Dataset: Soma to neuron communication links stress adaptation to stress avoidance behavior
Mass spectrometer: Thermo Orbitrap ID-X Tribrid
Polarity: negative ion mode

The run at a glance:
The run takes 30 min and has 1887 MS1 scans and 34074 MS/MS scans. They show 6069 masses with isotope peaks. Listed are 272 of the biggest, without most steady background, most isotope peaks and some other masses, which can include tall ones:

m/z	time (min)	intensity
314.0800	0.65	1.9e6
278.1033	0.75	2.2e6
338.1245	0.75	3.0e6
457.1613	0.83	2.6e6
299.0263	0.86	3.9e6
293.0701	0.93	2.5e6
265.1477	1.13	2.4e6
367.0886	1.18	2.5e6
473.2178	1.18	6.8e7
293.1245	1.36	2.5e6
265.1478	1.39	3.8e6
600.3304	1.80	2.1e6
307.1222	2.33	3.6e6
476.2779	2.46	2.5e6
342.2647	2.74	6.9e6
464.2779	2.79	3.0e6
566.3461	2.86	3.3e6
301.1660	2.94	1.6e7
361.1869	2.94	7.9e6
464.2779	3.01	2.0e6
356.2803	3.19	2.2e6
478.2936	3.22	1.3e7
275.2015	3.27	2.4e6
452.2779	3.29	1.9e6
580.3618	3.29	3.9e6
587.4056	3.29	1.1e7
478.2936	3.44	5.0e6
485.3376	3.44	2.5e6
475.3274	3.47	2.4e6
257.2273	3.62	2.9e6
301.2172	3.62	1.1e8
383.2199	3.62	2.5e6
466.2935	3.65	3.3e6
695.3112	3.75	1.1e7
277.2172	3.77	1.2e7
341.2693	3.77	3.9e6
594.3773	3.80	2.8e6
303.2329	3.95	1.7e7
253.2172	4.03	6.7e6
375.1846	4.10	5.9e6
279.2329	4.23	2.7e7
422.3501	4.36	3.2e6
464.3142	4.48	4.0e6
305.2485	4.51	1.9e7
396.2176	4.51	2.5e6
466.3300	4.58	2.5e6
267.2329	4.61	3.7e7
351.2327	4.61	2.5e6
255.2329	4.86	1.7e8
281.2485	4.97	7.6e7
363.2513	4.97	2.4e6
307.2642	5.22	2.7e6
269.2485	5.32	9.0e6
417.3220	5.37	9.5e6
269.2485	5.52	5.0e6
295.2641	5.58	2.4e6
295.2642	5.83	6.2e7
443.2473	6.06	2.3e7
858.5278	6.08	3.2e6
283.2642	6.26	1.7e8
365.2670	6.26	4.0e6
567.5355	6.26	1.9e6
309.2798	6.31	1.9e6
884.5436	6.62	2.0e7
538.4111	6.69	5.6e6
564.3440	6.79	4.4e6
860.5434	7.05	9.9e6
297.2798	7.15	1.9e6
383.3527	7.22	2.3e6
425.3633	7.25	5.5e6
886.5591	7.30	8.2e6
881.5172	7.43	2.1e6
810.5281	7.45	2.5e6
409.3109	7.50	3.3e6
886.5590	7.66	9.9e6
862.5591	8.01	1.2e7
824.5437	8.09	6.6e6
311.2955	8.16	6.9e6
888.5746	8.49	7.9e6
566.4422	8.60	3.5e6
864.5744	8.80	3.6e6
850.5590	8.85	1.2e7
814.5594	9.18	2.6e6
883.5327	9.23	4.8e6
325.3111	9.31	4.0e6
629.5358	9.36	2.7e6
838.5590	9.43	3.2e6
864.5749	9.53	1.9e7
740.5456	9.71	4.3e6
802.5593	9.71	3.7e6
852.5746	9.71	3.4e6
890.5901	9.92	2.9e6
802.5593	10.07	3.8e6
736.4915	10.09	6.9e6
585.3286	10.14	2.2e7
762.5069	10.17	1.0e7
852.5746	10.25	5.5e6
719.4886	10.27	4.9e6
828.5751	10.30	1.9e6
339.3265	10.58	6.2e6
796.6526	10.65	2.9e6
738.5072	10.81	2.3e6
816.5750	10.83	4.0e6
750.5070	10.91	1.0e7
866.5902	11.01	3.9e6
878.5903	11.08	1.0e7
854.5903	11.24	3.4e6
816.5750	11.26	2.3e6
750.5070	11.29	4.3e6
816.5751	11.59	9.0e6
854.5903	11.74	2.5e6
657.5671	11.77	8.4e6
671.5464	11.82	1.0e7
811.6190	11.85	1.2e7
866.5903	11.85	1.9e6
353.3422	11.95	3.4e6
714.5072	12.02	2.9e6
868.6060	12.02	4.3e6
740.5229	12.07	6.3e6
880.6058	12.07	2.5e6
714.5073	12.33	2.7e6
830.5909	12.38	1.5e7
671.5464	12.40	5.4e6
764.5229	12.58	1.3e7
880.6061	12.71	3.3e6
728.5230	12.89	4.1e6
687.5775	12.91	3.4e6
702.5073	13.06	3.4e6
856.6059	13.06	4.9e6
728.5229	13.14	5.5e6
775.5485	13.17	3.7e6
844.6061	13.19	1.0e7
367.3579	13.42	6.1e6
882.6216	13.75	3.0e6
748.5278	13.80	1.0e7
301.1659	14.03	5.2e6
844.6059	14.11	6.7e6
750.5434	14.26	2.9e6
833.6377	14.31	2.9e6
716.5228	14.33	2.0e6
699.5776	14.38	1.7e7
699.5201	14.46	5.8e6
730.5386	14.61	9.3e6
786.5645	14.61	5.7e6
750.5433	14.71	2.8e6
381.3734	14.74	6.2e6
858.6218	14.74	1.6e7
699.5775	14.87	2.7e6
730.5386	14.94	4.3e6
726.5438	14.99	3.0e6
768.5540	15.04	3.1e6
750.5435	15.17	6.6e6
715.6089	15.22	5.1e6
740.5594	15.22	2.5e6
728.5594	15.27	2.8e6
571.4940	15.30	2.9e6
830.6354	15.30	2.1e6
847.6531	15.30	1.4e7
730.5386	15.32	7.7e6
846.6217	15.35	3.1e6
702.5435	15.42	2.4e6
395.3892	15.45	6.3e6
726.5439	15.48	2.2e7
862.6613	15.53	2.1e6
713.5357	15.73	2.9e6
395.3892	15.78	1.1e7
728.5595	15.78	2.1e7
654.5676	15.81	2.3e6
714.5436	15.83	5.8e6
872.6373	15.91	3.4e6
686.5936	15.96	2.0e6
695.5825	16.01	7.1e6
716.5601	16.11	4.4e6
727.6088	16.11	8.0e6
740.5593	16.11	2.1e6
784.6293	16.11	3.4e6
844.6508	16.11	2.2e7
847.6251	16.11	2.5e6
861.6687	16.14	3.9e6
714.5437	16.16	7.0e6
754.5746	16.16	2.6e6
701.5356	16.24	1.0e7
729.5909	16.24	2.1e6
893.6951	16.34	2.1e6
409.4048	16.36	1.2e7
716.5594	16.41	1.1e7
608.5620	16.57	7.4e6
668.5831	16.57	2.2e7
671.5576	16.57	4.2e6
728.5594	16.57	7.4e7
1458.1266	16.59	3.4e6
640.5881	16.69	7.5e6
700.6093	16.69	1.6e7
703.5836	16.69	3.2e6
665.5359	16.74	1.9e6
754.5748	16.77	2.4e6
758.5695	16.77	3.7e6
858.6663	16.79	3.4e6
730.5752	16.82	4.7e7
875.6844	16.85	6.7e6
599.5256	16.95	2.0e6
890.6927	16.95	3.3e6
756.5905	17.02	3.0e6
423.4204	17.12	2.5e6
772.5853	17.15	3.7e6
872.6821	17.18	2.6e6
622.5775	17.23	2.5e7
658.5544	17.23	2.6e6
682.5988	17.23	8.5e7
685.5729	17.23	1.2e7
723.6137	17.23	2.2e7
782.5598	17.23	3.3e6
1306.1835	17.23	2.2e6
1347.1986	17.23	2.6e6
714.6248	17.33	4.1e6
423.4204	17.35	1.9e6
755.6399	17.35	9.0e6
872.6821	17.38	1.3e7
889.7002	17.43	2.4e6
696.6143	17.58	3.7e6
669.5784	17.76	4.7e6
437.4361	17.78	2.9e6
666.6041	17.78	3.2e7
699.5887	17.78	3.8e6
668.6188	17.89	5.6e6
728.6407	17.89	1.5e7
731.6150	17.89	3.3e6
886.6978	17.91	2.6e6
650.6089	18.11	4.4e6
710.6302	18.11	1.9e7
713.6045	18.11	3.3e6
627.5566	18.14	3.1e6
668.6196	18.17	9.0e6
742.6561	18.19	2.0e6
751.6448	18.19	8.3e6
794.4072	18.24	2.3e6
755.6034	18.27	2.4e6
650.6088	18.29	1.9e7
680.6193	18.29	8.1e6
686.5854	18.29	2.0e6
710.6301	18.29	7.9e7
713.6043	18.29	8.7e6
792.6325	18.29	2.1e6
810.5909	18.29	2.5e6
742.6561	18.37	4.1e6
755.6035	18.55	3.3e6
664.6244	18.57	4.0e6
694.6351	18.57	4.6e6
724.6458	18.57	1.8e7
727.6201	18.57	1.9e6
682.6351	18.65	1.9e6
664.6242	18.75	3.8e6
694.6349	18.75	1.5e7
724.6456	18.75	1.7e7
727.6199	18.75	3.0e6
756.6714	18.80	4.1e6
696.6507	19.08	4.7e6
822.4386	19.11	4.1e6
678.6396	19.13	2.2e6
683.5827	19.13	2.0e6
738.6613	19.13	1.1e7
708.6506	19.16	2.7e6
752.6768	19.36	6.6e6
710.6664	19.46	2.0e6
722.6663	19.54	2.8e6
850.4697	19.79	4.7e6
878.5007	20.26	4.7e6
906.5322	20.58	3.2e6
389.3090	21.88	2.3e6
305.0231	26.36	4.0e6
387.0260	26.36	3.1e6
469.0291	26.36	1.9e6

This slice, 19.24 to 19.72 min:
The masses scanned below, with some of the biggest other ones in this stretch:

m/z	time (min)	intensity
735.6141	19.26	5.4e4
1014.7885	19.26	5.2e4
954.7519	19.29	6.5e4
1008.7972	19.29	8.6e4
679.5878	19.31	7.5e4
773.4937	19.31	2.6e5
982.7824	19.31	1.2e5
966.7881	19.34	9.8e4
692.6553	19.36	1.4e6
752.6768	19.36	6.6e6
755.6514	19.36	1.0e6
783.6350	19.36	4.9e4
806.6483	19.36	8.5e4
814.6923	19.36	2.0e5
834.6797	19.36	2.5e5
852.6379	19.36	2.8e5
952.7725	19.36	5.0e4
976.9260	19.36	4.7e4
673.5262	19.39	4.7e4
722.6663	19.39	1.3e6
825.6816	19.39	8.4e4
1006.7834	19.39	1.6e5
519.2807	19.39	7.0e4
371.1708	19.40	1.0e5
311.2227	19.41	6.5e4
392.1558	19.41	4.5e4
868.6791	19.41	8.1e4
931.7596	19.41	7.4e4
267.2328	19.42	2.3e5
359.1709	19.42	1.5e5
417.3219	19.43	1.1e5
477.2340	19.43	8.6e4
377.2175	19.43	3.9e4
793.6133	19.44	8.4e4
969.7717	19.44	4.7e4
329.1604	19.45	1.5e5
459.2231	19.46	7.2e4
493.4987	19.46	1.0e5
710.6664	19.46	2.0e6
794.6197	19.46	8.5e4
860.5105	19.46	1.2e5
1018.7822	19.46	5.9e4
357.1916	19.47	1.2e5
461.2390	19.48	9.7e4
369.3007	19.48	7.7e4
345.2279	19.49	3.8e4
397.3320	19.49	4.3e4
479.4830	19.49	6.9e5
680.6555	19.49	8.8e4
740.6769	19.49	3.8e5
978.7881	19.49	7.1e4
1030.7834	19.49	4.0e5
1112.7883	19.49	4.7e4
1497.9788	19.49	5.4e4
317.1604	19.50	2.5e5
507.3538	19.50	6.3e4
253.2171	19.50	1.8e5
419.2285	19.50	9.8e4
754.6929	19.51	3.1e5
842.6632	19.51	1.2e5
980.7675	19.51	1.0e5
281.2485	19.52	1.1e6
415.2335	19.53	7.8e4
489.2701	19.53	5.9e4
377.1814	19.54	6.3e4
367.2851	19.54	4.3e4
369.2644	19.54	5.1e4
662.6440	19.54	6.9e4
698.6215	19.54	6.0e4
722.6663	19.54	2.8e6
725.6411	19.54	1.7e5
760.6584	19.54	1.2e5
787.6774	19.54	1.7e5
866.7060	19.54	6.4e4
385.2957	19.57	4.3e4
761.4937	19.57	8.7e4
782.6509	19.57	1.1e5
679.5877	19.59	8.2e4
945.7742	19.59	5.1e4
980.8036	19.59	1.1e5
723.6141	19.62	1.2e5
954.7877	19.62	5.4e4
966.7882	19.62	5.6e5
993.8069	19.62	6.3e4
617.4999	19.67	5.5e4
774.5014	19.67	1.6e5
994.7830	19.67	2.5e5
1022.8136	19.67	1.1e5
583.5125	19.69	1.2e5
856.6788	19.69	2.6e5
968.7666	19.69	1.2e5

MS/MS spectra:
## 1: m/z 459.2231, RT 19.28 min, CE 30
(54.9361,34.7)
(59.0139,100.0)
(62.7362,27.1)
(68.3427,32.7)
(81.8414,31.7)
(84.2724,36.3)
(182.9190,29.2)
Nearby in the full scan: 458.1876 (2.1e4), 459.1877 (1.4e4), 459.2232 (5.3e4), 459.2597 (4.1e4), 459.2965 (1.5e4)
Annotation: Best ion formula, uncertain: C22H35O10-. This ion alone may not settle the call. Much of the strong signal is not assigned to this ion. The spectrum may be mixed.

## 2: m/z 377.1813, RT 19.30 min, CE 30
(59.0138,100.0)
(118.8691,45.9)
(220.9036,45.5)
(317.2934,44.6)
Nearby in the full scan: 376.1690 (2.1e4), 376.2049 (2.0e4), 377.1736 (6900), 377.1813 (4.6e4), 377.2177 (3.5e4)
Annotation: Best ion formula, uncertain: C17H29O9-. Much of the strong signal is not assigned to this ion. The spectrum may be mixed.

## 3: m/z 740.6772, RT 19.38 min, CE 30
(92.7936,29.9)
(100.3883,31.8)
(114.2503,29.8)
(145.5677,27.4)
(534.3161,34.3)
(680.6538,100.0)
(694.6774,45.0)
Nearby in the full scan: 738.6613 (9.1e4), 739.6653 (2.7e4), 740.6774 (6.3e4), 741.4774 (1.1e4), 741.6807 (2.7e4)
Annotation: Ion formula C45H90NO6-; adduct and structure open. Much of the strong signal is not assigned to this ion.

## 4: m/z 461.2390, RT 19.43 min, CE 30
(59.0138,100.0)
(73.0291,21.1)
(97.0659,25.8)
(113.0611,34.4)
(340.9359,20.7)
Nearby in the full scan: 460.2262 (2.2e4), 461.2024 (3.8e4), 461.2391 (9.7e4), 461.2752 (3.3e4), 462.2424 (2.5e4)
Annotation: Best ion formula, uncertain: C22H37O10-. Estimated probability 0.89.
Assigned peaks: 59.0138 = C2H3O2- | 73.0291 = C3H5O2- | 97.0659 = C6H9O- | 113.0611 = C6H9O2-

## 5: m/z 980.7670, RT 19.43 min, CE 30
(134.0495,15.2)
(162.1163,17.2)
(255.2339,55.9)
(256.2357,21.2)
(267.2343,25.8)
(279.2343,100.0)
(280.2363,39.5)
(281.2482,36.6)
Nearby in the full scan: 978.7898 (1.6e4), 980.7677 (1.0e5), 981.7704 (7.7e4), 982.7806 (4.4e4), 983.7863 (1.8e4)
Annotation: Ion C57H107NO9P-, likely [M-H]- of C57H108NO9P; structure open.

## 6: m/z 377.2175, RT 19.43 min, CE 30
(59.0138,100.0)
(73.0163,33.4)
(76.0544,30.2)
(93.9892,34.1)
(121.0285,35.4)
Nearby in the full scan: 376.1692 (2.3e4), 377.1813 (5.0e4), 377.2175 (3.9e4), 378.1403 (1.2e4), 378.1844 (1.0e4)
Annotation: Best ion formula, uncertain: C18H33O8-. This scan alone may not settle the call. The spectrum may be mixed.

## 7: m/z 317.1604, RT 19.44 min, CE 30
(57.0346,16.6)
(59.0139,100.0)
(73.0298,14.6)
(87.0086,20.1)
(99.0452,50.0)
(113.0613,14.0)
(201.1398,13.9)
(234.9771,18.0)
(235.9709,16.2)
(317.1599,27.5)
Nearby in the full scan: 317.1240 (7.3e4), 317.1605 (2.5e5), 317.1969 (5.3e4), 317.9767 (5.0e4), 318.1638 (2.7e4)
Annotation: Best ion formula, uncertain: C15H25O7-. Estimated probability 0.84.
Assigned peaks: 57.0346 = C3H5O- | 59.0139 = C2H3O2- | 73.0298 = C3H5O2- | 87.0086 = C3H3O3- | 99.0452 = C5H7O2- | 113.0613 = C6H9O2- | 317.1599 = precursor

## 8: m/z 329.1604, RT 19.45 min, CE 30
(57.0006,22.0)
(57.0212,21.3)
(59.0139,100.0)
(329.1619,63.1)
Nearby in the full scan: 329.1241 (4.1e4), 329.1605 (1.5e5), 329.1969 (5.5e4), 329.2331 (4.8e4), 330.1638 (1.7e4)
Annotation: Best ion formula, uncertain: C16H25O7-. This scan alone may not settle the call. Estimated probability 0.88.
Assigned peaks: 59.0139 = C2H3O2- | 329.1619 = precursor

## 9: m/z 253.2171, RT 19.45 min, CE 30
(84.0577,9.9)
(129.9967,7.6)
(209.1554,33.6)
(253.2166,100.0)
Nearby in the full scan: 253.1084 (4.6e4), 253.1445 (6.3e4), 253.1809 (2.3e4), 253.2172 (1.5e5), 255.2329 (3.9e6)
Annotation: Ion C16H29O2-, likely [M-H]- of C16H30O2; structure open. Estimated probability 0.74.
Assigned peaks: 209.1554 = C13H21O2- (loss of C3H8) | 253.2166 = precursor

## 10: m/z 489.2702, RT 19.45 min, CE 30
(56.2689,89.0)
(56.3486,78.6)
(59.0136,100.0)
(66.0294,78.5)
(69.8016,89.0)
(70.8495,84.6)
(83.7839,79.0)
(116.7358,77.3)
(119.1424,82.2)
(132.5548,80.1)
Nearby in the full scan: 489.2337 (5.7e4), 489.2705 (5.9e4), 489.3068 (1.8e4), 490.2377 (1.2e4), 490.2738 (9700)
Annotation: Best ion formula, uncertain: C24H41O10-. This scan alone may not settle the call. Much of the strong signal is not assigned to this ion. The spectrum may be mixed.

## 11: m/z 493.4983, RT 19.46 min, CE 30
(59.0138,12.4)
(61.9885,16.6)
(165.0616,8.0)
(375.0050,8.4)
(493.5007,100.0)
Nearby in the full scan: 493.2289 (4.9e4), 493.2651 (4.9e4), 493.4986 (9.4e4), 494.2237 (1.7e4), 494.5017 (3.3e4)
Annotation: Best ion formula, uncertain: C33H65O2-. The spectrum may be mixed.

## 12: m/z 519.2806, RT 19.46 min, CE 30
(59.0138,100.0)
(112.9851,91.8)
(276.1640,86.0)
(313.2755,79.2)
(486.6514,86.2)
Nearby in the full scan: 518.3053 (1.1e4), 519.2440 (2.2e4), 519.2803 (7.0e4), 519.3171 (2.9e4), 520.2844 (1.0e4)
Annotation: Best ion formula, uncertain: C25H43O11-. This ion alone may not settle the call. Much of the strong signal is not assigned to this ion.

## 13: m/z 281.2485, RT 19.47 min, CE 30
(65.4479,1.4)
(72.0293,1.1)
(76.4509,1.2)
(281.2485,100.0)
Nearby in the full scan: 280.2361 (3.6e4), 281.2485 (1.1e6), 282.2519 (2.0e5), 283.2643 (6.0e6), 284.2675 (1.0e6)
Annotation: Best ion formula, uncertain: C18H33O2-. This scan alone may not settle the call.

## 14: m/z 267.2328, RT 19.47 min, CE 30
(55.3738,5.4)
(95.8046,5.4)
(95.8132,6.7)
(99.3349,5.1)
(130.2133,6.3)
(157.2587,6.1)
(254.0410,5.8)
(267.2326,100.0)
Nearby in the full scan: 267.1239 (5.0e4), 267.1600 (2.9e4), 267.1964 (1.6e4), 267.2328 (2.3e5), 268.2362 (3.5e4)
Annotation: Ion formula C17H31O2-; adduct and structure open. May be an in-source fragment.

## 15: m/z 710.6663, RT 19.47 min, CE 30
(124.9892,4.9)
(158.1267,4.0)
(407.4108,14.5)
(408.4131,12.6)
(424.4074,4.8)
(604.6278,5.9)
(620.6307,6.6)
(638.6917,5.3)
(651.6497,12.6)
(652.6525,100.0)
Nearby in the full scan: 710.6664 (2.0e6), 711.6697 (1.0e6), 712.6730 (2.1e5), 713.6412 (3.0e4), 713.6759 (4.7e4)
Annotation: Ion formula C44H88NO5-; adduct and structure open. This scan alone may not settle the call. Much of the strong signal is not assigned to this ion.

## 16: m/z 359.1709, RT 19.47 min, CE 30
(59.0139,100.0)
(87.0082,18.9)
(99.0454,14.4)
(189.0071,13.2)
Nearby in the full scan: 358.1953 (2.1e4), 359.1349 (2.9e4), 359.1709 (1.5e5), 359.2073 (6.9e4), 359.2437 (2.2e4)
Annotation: Ion formula C17H27O8-; adduct and structure open. Estimated probability 0.97.
Assigned peaks: 59.0139 = C2H3O2- | 87.0082 = C3H3O3- | 99.0454 = C5H7O2-

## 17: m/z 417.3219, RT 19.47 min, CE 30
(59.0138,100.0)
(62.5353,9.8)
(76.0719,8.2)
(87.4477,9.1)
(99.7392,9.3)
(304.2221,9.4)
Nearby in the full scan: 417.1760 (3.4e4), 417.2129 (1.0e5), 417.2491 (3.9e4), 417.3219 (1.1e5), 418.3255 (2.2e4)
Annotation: Ion formula C23H45O6-; adduct and structure open. Estimated probability 0.92. The spectrum may be mixed.
Assigned peaks: 59.0138 = C2H3O2-

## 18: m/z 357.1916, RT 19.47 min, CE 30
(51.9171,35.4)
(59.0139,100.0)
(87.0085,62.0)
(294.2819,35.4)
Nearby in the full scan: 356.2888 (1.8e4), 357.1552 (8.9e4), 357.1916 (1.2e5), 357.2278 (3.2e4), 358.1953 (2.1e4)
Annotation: Ion formula C18H29O7-; adduct and structure open. Estimated probability 0.93.
Assigned peaks: 59.0139 = C2H3O2- | 87.0085 = C3H3O3-

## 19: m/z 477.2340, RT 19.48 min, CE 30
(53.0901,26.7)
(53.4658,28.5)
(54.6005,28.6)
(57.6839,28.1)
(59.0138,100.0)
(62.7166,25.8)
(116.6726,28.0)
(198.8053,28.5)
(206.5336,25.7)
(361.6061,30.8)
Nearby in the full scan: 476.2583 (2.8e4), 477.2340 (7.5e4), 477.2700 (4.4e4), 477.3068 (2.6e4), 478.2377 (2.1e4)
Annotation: Best ion formula, uncertain: C22H37O11-. This scan alone may not settle the call. Much of the strong signal is not assigned to this ion. The spectrum may be mixed.

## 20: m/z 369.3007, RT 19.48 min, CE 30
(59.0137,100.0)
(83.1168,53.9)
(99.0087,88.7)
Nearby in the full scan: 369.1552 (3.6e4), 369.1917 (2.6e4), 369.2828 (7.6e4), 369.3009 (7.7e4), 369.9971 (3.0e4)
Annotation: Ion formula C22H41O4-; adduct and structure open. Estimated probability 0.94.
Assigned peaks: 59.0137 = C2H3O2- | 99.0087 = C4H3O3-

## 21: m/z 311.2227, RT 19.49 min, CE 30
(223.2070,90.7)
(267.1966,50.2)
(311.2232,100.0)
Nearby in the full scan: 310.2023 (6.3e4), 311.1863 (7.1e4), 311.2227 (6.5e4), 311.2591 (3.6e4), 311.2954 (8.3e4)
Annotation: Ion formula C18H31O4-; adduct and structure open. Estimated probability 0.98.
Assigned peaks: 223.2070 = C15H27O- (loss of C3H4O3) | 267.1966 = C16H27O3- (loss of C2H4O) | 311.2232 = precursor

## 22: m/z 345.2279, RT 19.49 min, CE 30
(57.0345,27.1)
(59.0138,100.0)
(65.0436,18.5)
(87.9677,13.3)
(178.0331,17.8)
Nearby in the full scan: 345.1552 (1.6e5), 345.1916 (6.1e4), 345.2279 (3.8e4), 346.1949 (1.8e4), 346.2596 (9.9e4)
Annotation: Ion formula C18H33O6-; adduct and structure open. Estimated probability 0.97.
Assigned peaks: 57.0345 = C3H5O- | 59.0138 = C2H3O2-

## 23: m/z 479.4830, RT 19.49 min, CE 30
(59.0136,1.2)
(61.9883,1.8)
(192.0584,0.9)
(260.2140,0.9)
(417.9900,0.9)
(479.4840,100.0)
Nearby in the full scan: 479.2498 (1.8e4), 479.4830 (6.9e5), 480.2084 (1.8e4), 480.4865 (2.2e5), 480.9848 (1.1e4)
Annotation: Best ion formula, uncertain: C32H63O2-. This scan alone may not settle the call.

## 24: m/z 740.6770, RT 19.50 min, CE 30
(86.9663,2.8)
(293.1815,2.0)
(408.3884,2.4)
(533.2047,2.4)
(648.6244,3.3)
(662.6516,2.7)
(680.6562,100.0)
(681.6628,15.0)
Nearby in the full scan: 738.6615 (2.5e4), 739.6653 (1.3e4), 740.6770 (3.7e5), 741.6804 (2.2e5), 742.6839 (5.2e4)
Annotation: Ion C45H90NO6-, likely [M+CH3COO]- of C43H87NO4; structure open. Estimated probability 0.99. Class: Sphingolipids.
Assigned peaks: 680.6562 = C43H86NO4- (loss of C2H4O2)

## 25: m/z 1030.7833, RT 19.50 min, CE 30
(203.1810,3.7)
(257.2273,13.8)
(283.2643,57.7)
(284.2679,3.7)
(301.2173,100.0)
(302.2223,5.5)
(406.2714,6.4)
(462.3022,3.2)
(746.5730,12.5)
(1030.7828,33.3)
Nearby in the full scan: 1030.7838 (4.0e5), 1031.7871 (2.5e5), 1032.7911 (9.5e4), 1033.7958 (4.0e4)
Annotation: Ion C61H109NO9P-, likely [M-H]- of C61H110NO9P; structure open. Estimated probability 0.96. Class: Glycerophospholipids.
Assigned peaks: 257.2273 = C19H29- | 283.2643 = C18H35O2- | 301.2173 = C20H29O2- | 1030.7828 = precursor

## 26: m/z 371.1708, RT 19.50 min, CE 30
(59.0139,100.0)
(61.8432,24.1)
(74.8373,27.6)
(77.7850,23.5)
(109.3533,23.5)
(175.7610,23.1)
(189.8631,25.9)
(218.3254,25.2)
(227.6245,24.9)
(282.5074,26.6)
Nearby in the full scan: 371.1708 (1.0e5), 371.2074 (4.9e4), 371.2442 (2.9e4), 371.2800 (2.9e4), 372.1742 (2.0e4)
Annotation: Ion formula C18H27O8-; adduct and structure open. This scan alone may not settle the call. Much of the strong signal is not assigned to this ion. The spectrum may be mixed.

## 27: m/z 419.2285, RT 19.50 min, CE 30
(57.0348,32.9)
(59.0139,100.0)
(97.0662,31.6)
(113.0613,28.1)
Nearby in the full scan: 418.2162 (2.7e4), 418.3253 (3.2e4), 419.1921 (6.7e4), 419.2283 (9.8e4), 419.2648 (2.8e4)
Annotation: Ion formula C20H35O9-; adduct and structure open. Estimated probability 0.94.
Assigned peaks: 57.0348 = C3H5O- | 59.0139 = C2H3O2- | 97.0662 = C6H9O- | 113.0613 = C6H9O2-

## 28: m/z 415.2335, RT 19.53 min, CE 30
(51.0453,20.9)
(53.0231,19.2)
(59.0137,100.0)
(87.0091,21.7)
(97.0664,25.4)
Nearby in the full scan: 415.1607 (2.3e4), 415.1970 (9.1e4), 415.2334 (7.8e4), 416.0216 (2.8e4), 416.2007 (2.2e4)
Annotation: Ion formula C21H35O8-; adduct and structure open. Estimated probability 0.92.
Assigned peaks: 59.0137 = C2H3O2- | 87.0091 = C3H3O3- | 97.0664 = C6H9O-

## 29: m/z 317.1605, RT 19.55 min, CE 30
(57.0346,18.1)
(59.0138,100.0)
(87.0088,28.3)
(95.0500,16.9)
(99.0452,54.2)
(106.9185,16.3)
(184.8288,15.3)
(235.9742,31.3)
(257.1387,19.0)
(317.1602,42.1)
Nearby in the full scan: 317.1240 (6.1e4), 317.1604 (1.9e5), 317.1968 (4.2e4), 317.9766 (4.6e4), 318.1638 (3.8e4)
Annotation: Best ion formula, uncertain: C15H25O7-. Estimated probability 0.84.
Assigned peaks: 57.0346 = C3H5O- | 59.0138 = C2H3O2- | 87.0088 = C3H3O3- | 95.0500 = C6H7O- | 99.0452 = C5H7O2- | 257.1387 = C13H21O5- (loss of C2H4O2) | 317.1602 = precursor

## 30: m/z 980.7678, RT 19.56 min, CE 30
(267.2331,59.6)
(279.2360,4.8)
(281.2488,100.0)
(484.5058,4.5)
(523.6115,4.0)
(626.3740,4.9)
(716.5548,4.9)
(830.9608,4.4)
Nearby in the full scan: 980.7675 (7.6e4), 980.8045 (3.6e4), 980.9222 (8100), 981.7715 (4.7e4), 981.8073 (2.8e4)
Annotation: Ion C57H107NO9P-, likely [M-H]- of C57H108NO9P; structure open. This scan alone may not settle the call. Estimated probability 0.71.
Assigned peaks: 267.2331 = C17H31O2- | 281.2488 = C18H33O2-

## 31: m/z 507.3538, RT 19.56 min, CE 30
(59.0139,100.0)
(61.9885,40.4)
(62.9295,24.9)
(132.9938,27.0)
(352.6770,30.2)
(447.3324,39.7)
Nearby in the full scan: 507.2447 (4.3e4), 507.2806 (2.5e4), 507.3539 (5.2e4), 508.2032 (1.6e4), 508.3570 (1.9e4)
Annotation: Losses from the precursor: C2H4O2 to 447.3324. The spectrum may be mixed.

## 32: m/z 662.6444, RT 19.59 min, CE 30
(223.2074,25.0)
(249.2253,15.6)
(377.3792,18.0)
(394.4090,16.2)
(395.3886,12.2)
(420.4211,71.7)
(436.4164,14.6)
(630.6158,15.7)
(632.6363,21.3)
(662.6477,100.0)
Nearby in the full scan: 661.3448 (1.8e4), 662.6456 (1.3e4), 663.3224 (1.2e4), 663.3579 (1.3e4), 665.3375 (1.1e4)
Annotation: Ion C43H84NO3-, likely [M-H]- of C43H85NO3; structure open. Estimated probability 0.95. The spectrum may be mixed.
Assigned peaks: 223.2074 = C15H27O- | 377.3792 = C26H49O- | 395.3886 = C26H51O2- | 420.4211 = C28H54NO- | 436.4164 = C28H54NO2- | 632.6363 = C42H82NO2- (loss of CH2O) | 662.6477 = precursor

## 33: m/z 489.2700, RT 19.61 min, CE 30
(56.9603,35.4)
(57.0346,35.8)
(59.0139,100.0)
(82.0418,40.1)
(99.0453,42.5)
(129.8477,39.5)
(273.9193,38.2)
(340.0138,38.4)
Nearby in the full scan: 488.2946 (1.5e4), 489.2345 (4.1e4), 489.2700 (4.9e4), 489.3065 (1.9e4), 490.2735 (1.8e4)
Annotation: Best ion formula, uncertain: C24H41O10-. This scan alone may not settle the call. Estimated probability 0.79. The spectrum may be mixed.
Assigned peaks: 57.0346 = C3H5O- | 59.0139 = C2H3O2- | 99.0453 = C5H7O2-

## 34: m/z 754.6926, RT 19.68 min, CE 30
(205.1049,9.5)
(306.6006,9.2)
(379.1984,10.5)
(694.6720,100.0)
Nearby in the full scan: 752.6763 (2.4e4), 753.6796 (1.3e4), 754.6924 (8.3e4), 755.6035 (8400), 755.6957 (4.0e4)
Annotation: Probably Cer 44:0;O3, C44H89NO4, as [M+CH3COO]-. Estimated probability 0.72.
Assigned peaks: 694.6720 = C44H88NO4- (loss of C2H4O2)

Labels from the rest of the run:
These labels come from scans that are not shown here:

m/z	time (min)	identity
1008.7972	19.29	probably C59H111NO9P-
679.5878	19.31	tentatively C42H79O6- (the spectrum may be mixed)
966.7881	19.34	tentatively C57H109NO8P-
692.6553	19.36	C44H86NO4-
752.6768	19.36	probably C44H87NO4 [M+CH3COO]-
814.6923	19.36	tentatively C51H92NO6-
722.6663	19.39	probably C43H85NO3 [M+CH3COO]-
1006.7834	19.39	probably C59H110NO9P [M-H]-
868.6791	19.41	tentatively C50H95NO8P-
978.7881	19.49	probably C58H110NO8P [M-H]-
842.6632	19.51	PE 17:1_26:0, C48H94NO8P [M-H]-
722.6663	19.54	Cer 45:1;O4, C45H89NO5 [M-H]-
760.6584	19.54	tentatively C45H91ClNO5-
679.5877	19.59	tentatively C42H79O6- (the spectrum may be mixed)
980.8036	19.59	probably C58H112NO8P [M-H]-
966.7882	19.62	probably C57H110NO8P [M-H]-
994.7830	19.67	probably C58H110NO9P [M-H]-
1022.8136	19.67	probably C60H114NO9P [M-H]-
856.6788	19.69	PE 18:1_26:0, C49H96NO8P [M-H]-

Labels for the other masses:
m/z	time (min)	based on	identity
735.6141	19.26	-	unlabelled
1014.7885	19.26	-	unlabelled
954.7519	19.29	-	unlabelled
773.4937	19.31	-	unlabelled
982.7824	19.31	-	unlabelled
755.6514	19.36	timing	probably [M+NO3]- of the molecule that gives 692.6553 (C44H87NO4)
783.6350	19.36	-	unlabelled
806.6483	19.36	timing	probably [M+CF3COO]- of the molecule that gives 692.6553 (C44H87NO4)
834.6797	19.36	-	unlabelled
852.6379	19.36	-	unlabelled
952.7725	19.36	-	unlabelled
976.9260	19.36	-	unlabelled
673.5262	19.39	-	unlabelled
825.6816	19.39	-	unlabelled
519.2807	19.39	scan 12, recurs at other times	tentatively C25H43O11- (the spectrum may be mixed) (perhaps background, or a peak's tail)
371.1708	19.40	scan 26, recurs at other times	probably C18H27O8- (the spectrum may be mixed) (perhaps background, or a peak's tail)
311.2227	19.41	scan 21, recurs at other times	C18H31O4- (perhaps background, or a peak's tail)
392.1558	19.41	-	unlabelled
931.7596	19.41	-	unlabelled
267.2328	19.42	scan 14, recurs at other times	probably C17H31O2- (perhaps background, or a peak's tail)
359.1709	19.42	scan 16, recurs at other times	C17H27O8- (perhaps background, or a peak's tail)
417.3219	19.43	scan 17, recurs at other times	C23H45O6- (the spectrum may be mixed) (perhaps background, or a peak's tail)
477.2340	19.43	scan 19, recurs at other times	tentatively C22H37O11- (the spectrum may be mixed) (perhaps background, or a peak's tail)
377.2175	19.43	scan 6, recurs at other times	tentatively C18H33O8- (the spectrum may be mixed) (perhaps background, or a peak's tail)
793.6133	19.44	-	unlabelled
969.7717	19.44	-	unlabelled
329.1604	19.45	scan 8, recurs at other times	tentatively C16H25O7- (perhaps background, or a peak's tail)
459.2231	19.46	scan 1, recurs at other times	tentatively C22H35O10- (the spectrum may be mixed) (perhaps background, or a peak's tail)
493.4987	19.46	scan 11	tentatively C33H65O2- (the spectrum may be mixed)
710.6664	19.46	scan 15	probably C44H88NO5- (the spectrum may be mixed)
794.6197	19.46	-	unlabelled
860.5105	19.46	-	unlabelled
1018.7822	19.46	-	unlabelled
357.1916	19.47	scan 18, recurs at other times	C18H29O7- (perhaps background, or a peak's tail)
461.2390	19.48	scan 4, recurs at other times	tentatively C22H37O10- (perhaps background, or a peak's tail)
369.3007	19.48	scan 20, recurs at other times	C22H41O4- (perhaps background, or a peak's tail)
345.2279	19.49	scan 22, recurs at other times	C18H33O6- (perhaps background, or a peak's tail)
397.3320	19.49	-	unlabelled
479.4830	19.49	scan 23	tentatively C32H63O2-
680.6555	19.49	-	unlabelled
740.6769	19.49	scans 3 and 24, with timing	probably [M+HCOO]- of the molecule that gives 754.6929 (likely Cer 44:0;O3)
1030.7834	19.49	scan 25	probably C61H110NO9P [M-H]-
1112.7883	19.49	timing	probably [M-H+CH3COONa]- of the molecule that gives 1030.7834 (C61H110NO9P)
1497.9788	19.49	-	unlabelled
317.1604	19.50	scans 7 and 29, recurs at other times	tentatively C15H25O7- (perhaps background, or a peak's tail)
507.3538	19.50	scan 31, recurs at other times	unlabelled (perhaps background, or a peak's tail)
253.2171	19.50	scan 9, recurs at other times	probably C16H30O2 [M-H]- (perhaps background, or a peak's tail)
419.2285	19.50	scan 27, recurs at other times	C20H35O9- (perhaps background, or a peak's tail)
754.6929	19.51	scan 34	likely Cer 44:0;O3, C44H89NO4 [M+CH3COO]-
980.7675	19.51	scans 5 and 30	probably C57H108NO9P [M-H]-
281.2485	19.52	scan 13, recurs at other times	tentatively C18H33O2- (perhaps background, or a peak's tail)
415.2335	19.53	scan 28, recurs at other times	C21H35O8- (perhaps background, or a peak's tail)
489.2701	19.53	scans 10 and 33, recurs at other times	tentatively C24H41O10- (the spectrum may be mixed) (perhaps background, or a peak's tail)
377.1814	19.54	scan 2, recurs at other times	tentatively C17H29O9- (the spectrum may be mixed) (perhaps background, or a peak's tail)
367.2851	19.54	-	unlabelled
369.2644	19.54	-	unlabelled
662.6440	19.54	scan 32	probably C43H85NO3 [M-H]- (the spectrum may be mixed)
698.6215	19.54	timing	probably [M+Cl]- of the molecule that gives 662.6440 (C43H85NO3)
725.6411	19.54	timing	probably [M+NO3]- of the molecule that gives 662.6440 (C43H85NO3)
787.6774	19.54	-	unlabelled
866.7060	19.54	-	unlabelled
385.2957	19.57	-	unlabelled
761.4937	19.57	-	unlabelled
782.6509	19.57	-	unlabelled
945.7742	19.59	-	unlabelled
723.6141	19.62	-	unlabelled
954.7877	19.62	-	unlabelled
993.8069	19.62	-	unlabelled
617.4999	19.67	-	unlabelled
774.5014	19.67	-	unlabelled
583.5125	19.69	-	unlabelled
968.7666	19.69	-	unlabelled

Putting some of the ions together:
- At 19.36 min, 3 masses probably come from one molecule, C44H87NO4: 692.6553 [M-H]-, 755.6514 [M+NO3]- and 806.6483 [M+CF3COO]-.
- At 19.49 min, 2 masses probably come from one molecule, C61H110NO9P: 1030.7834 [M-H]- and 1112.7883 [M-H+CH3COONa]-.
- At 19.51 min, 2 masses probably come from one molecule, likely Cer 44:0;O3 (C44H89NO4): 754.6929 [M+CH3COO]- and 740.6769 [M+HCOO]-.
- At 19.54 min, 3 masses probably come from one molecule, C43H85NO3: 662.6440 [M-H]-, 698.6215 [M+Cl]- and 725.6411 [M+NO3]-.